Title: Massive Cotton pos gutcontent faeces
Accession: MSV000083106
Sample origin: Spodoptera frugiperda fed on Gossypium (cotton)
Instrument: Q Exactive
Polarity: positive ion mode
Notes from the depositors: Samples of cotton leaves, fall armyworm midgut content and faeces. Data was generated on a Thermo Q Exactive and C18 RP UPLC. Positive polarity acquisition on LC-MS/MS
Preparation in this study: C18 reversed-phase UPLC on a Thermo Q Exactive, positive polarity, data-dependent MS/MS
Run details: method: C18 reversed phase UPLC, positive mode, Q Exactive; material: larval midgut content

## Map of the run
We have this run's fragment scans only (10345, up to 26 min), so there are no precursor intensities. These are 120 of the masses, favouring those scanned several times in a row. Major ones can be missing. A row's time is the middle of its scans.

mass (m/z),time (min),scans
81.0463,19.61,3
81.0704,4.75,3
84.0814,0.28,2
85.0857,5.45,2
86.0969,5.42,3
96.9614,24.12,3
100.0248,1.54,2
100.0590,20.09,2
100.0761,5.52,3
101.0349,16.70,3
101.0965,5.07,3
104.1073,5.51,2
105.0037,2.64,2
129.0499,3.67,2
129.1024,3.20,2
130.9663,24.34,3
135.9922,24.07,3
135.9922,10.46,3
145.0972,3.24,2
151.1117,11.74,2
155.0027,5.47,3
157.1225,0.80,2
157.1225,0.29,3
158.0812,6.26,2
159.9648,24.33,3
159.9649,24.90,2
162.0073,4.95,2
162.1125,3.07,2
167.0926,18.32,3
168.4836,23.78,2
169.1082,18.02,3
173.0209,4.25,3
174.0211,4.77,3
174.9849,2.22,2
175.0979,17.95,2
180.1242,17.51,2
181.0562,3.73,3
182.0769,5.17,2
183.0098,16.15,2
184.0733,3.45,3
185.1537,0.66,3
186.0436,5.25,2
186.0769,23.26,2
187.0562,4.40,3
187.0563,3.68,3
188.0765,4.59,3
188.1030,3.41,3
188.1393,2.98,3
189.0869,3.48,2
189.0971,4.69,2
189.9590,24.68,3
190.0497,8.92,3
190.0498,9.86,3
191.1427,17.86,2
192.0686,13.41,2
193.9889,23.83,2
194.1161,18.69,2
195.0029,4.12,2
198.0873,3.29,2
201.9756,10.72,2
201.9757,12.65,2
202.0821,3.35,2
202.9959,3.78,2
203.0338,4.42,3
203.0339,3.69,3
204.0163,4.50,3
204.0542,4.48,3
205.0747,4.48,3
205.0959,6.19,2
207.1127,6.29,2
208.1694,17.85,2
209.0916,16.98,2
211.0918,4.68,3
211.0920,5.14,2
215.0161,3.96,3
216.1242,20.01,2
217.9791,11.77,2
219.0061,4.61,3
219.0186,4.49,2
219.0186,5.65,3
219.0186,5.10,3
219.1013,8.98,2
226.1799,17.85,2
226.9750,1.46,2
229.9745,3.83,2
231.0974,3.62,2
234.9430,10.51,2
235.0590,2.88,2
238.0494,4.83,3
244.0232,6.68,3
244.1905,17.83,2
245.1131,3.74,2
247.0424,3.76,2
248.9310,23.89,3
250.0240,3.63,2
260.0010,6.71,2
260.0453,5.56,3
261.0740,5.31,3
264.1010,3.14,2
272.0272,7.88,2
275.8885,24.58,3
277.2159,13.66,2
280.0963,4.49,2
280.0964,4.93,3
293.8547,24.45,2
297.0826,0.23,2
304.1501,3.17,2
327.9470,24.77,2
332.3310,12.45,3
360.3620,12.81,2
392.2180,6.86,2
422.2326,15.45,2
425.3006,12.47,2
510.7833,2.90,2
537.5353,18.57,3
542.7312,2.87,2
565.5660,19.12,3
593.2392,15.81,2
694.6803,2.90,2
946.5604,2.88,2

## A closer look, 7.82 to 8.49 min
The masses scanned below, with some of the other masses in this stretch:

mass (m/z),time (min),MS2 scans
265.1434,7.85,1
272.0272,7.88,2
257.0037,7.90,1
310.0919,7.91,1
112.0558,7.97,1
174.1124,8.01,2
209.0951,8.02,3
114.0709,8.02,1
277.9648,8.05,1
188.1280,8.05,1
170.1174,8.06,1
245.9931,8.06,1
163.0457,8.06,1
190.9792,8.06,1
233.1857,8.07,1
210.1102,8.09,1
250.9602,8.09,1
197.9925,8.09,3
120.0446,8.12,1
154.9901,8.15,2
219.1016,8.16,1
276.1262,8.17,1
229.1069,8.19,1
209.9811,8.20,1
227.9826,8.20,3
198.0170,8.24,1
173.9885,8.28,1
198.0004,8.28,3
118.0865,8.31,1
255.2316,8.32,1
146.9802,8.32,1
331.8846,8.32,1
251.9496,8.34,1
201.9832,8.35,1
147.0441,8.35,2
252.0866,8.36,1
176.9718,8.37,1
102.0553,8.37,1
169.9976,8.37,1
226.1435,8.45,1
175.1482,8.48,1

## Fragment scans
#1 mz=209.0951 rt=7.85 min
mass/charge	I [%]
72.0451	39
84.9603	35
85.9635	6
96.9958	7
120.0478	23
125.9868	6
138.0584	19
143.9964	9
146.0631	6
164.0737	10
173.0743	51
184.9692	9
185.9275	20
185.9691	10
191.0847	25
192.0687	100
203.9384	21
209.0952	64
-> Mass differences fit NH3 to 192.0687, H2O to 191.0847, 2 H2O to 173.0743. Ranked ion formulas (unconfirmed): C7H17N2O3S+, score 0.62. The first would be C7H16N2O3S as [M+H]+. Under C7H17N2O3S+: peaks explained: 192.0687 C7H14NO3S+, 191.0847 C7H15N2O2S+, 173.0743 C7H13N2OS+, 164.0737 C6H14NO2S+, 146.0631 C6H12NOS+, 138.0584 C4H12NO2S+, 120.0478 C4H10NOS+, 96.9958 CH5O3S+, 72.0451 C3H6NO+.

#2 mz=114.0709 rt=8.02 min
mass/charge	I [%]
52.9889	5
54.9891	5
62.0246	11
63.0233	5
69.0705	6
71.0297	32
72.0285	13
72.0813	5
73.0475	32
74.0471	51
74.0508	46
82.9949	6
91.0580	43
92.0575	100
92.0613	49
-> Unassigned.

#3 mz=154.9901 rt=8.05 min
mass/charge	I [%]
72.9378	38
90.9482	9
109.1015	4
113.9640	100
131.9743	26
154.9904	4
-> Likely inorganic or metal-containing ion.

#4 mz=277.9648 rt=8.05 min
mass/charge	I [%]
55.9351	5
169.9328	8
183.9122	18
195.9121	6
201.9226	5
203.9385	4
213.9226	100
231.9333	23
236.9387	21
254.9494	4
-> Likely inorganic or metal-containing ion.

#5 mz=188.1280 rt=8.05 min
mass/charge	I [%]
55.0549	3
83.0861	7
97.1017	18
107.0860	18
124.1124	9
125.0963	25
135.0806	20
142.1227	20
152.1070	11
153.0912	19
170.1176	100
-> [M+H]+ of C9H17NO3; best candidate, uncertain: 9-amino-9-oxononanoic acid, NC(=O)CCCCCCCC(=O)O. Class: Fatty Acyls.
Candidates for C9H17NO3 [M+H]+, with the chance of each:
- 0.52 9-amino-9-oxononanoic acid, NC(=O)CCCCCCCC(=O)O
- 0.07 8-amino-7-oxononanoic acid, CC(N)C(=O)CCCCCC(=O)O
- 0.05 8-amino-2-methyl-8-oxooctanoic acid, CC(CCCCCC(N)=O)C(=O)O
- 0.36 none of these
Assigned peaks:
- 170.1176 = C9H16NO2+
- 153.0912 = C9H13O2+
- 152.1070 = C9H14NO+
- 142.1227 = C8H16NO+
- 135.0806 = C9H11O+
- 125.0963 = C8H13O+
- 124.1124 = C8H14N+
- 107.0860 = C8H11+
- 97.1017 = C7H13+
- 83.0861 = C6H11+

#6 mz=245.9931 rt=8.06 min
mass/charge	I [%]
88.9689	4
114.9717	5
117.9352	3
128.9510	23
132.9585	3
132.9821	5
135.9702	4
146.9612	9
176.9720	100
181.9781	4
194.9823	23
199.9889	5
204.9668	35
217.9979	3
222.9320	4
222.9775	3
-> Likely inorganic or metal-containing ion.

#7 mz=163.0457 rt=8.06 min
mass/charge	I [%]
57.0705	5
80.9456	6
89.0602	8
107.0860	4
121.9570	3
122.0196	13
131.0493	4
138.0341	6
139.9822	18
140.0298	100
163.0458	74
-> Unassigned.

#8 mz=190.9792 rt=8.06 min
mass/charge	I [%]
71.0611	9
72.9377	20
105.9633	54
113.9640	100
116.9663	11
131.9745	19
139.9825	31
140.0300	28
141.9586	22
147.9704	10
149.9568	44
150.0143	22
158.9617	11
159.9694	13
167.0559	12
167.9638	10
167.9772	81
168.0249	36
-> Likely inorganic or metal-containing ion.

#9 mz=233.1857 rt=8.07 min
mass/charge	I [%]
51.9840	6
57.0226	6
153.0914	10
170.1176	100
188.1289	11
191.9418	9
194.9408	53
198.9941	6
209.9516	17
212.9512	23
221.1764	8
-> Ion formula probably C11H25N2O3+. The call may need more than this one scan.
Candidates for C11H21NO3 [M+NH4]+, with the chance of each:
- 0.06 CN(C)C(=O)CCCCCCCC(=O)O (in silico)
- 0.04 ethyl 9-amino-9-oxononanoate, CCOC(=O)CCCCCCCC(N)=O
- 0.90 none of these
Assigned peaks:
- 188.1289 = C9H18NO3+
- 170.1176 = C9H16NO2+

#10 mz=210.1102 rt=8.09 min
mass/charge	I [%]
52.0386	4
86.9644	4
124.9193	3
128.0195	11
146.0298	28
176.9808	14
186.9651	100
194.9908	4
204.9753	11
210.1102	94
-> Elutes with scan 5, and the two masses fit one molecule, C9H17NO3, as [M+H]+ there and [M+Na]+ here. That would make the ion C9H17NNaO3+.

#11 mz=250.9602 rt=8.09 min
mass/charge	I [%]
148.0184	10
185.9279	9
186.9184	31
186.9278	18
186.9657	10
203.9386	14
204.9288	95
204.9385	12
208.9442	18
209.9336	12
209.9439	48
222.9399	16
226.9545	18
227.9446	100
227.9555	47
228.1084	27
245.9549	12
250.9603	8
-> Likely inorganic or metal-containing ion.

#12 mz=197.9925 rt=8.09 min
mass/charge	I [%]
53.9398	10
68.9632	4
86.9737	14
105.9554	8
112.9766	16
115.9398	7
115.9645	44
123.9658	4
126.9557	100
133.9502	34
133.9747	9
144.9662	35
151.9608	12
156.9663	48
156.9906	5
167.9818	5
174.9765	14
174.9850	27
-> Likely inorganic or metal-containing ion.

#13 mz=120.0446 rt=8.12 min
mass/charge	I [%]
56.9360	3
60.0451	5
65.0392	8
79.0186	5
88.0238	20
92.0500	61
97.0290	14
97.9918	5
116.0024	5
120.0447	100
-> Likely 2-Aminobenzoic acid, Nc1ccccc1C(=O)O (C7H7NO2, [M+H-H2O]+).
Candidates, with the chance of each:
- 0.71 2-Aminobenzoic acid, Nc1ccccc1C(=O)O as [M+H-H2O]+
- 0.08 4-aminobenzoic acid, Nc1ccc(C(=O)O)cc1 as [M+H-H2O]+
- 0.03 2-Hydroxybenzonitrile, N#Cc1ccccc1O as [M+H]+
- 0.18 none of these
Assigned peaks:
- 120.0447 = C7H6NO+ precursor
- 92.0500 = C6H6N+
- 79.0186 = C5H3O+
- 65.0392 = C5H5+

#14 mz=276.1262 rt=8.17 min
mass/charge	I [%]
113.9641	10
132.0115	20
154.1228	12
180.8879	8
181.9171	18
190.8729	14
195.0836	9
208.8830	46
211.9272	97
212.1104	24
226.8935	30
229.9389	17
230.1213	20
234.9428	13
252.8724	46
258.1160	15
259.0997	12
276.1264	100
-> The ion is C12H22NO4S+. A better scan would help confirm this. Much of the strong signal is not assigned to this ion.

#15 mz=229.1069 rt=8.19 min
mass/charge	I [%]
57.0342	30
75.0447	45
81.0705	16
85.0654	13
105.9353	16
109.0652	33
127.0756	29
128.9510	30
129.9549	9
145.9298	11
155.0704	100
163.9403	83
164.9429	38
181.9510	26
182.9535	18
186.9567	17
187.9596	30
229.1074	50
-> Ion formula probably C11H17O5+.

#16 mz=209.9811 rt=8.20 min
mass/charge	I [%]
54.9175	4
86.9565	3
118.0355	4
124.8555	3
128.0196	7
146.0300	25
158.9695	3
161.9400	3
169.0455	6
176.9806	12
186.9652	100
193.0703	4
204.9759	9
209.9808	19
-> Likely inorganic or metal-containing ion.

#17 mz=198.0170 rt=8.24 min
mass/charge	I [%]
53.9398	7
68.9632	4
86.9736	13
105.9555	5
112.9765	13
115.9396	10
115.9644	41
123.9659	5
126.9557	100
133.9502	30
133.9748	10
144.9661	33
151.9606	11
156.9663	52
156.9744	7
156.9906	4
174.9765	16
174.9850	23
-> Likely inorganic or metal-containing ion.

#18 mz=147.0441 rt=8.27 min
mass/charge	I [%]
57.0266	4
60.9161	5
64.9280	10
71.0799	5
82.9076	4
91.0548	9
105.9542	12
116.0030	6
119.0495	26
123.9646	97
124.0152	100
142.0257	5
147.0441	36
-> The ion is C9H7O2+. Much of the strong signal is not assigned to this ion.

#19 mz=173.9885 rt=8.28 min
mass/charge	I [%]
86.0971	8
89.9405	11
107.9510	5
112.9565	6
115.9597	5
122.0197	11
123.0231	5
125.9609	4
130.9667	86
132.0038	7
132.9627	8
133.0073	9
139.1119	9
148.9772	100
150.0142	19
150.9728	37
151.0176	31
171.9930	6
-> Likely inorganic or metal-containing ion.

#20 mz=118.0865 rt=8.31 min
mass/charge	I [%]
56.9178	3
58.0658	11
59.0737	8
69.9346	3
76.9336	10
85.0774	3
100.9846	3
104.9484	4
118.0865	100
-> Ion formula probably C5H12NO2+.

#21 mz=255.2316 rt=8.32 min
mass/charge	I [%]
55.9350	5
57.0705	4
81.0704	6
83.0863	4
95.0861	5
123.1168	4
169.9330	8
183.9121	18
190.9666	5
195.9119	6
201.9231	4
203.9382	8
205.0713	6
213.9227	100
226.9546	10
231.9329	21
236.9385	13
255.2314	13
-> Ion formula probably C16H31O2+. The call may need more than this one scan. Much of the strong signal is not assigned to this ion.

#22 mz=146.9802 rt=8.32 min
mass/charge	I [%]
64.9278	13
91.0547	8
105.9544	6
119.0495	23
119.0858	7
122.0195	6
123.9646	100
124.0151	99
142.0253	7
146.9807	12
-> Unknown.

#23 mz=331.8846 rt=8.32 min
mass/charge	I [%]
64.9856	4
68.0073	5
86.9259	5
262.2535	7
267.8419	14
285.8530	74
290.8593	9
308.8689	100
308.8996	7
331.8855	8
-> Likely inorganic or metal-containing ion.

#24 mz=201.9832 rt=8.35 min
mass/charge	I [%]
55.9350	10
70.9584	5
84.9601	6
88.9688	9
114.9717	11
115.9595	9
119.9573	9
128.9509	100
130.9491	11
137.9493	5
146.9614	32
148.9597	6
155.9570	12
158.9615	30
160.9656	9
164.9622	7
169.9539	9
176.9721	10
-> Likely inorganic or metal-containing ion.

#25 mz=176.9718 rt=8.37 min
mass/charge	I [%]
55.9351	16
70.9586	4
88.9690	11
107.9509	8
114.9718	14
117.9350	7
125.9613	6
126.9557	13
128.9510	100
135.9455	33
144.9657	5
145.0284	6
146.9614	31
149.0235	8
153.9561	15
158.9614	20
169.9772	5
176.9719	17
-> Likely inorganic or metal-containing ion.

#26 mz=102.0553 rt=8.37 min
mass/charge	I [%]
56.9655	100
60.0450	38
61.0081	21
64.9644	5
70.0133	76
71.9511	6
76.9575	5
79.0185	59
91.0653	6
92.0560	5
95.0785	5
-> Ion C4H8NO2+, likely [M+H]+ of C4H7NO2; structure open. Much of the strong signal is not assigned to this ion.

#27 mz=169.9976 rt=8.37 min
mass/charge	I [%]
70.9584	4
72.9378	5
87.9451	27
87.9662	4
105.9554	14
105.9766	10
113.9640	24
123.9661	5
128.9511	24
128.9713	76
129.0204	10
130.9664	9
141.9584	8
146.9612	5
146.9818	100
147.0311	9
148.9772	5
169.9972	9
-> Likely inorganic or metal-containing ion.

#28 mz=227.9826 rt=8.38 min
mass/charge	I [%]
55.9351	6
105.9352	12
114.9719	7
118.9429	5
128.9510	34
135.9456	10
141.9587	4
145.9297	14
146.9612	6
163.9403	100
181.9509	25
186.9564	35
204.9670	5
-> Likely inorganic or metal-containing ion.

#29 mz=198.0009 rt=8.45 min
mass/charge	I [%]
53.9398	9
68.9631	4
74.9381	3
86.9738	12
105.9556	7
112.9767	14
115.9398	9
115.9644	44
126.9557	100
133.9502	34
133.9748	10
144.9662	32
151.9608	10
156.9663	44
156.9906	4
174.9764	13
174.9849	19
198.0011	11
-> Likely inorganic or metal-containing ion.

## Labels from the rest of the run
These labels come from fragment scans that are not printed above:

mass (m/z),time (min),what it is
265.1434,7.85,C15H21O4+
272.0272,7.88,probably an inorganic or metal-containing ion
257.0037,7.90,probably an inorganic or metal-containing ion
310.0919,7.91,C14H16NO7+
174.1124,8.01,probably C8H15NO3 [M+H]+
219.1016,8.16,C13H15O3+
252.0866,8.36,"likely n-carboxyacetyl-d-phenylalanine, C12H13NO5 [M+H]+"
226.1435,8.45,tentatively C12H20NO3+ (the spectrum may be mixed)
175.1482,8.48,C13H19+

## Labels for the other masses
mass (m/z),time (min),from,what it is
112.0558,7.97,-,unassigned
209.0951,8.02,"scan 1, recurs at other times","unassigned (perhaps background, or a peak's tail)"
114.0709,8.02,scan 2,unassigned
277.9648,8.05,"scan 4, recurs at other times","probably an inorganic or metal-containing ion (perhaps background, or a peak's tail)"
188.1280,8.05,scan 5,"tentatively 9-amino-9-oxononanoic acid, C9H17NO3 [M+H]+"
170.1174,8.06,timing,probably [M+H-H2O]+ of the molecule that gives 188.1280 (tentatively 9-amino-9-oxononanoic acid)
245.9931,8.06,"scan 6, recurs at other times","probably an inorganic or metal-containing ion (perhaps background, or a peak's tail)"
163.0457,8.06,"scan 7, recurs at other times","unassigned (perhaps background, or a peak's tail)"
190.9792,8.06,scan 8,probably an inorganic or metal-containing ion
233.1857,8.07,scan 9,tentatively C11H25N2O3+
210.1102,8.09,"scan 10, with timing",probably [M+Na]+ of the molecule that gives 188.1280 (tentatively 9-amino-9-oxononanoic acid)
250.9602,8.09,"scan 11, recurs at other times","probably an inorganic or metal-containing ion (perhaps background, or a peak's tail)"
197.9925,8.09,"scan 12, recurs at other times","probably an inorganic or metal-containing ion (perhaps background, or a peak's tail)"
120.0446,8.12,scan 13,"likely 2-Aminobenzoic acid, C7H7NO2 [M+H-H2O]+"
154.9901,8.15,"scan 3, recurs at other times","probably an inorganic or metal-containing ion (perhaps background, or a peak's tail)"
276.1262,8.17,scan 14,probably C12H22NO4S+ (the spectrum may be mixed)
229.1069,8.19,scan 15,tentatively C11H17O5+
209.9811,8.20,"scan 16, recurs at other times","probably an inorganic or metal-containing ion (perhaps background, or a peak's tail)"
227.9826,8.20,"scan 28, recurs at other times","probably an inorganic or metal-containing ion (perhaps background, or a peak's tail)"
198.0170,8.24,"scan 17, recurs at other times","probably an inorganic or metal-containing ion (perhaps background, or a peak's tail)"
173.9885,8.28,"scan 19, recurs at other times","probably an inorganic or metal-containing ion (perhaps background, or a peak's tail)"
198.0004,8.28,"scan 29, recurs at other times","probably an inorganic or metal-containing ion (perhaps background, or a peak's tail)"
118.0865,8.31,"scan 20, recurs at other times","tentatively C5H12NO2+ (perhaps background, or a peak's tail)"
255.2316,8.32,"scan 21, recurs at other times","tentatively C16H31O2+ (the spectrum may be mixed) (perhaps background, or a peak's tail)"
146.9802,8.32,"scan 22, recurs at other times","unassigned (perhaps background, or a peak's tail)"
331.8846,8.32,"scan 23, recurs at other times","probably an inorganic or metal-containing ion (perhaps background, or a peak's tail)"
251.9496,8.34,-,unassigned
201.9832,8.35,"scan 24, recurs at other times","probably an inorganic or metal-containing ion (perhaps background, or a peak's tail)"
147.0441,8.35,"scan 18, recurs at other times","probably C9H7O2+ (the spectrum may be mixed) (perhaps background, or a peak's tail)"
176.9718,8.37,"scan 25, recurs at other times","probably an inorganic or metal-containing ion (perhaps background, or a peak's tail)"
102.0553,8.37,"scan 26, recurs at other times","probably C4H7NO2 [M+H]+ (the spectrum may be mixed) (perhaps background, or a peak's tail)"
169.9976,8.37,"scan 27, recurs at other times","probably an inorganic or metal-containing ion (perhaps background, or a peak's tail)"

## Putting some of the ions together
- At 8.05 min, 3 masses probably come from one molecule, tentatively 9-amino-9-oxononanoic acid (C9H17NO3): 188.1280 [M+H]+, 210.1102 [M+Na]+ and 170.1174 [M+H-H2O]+.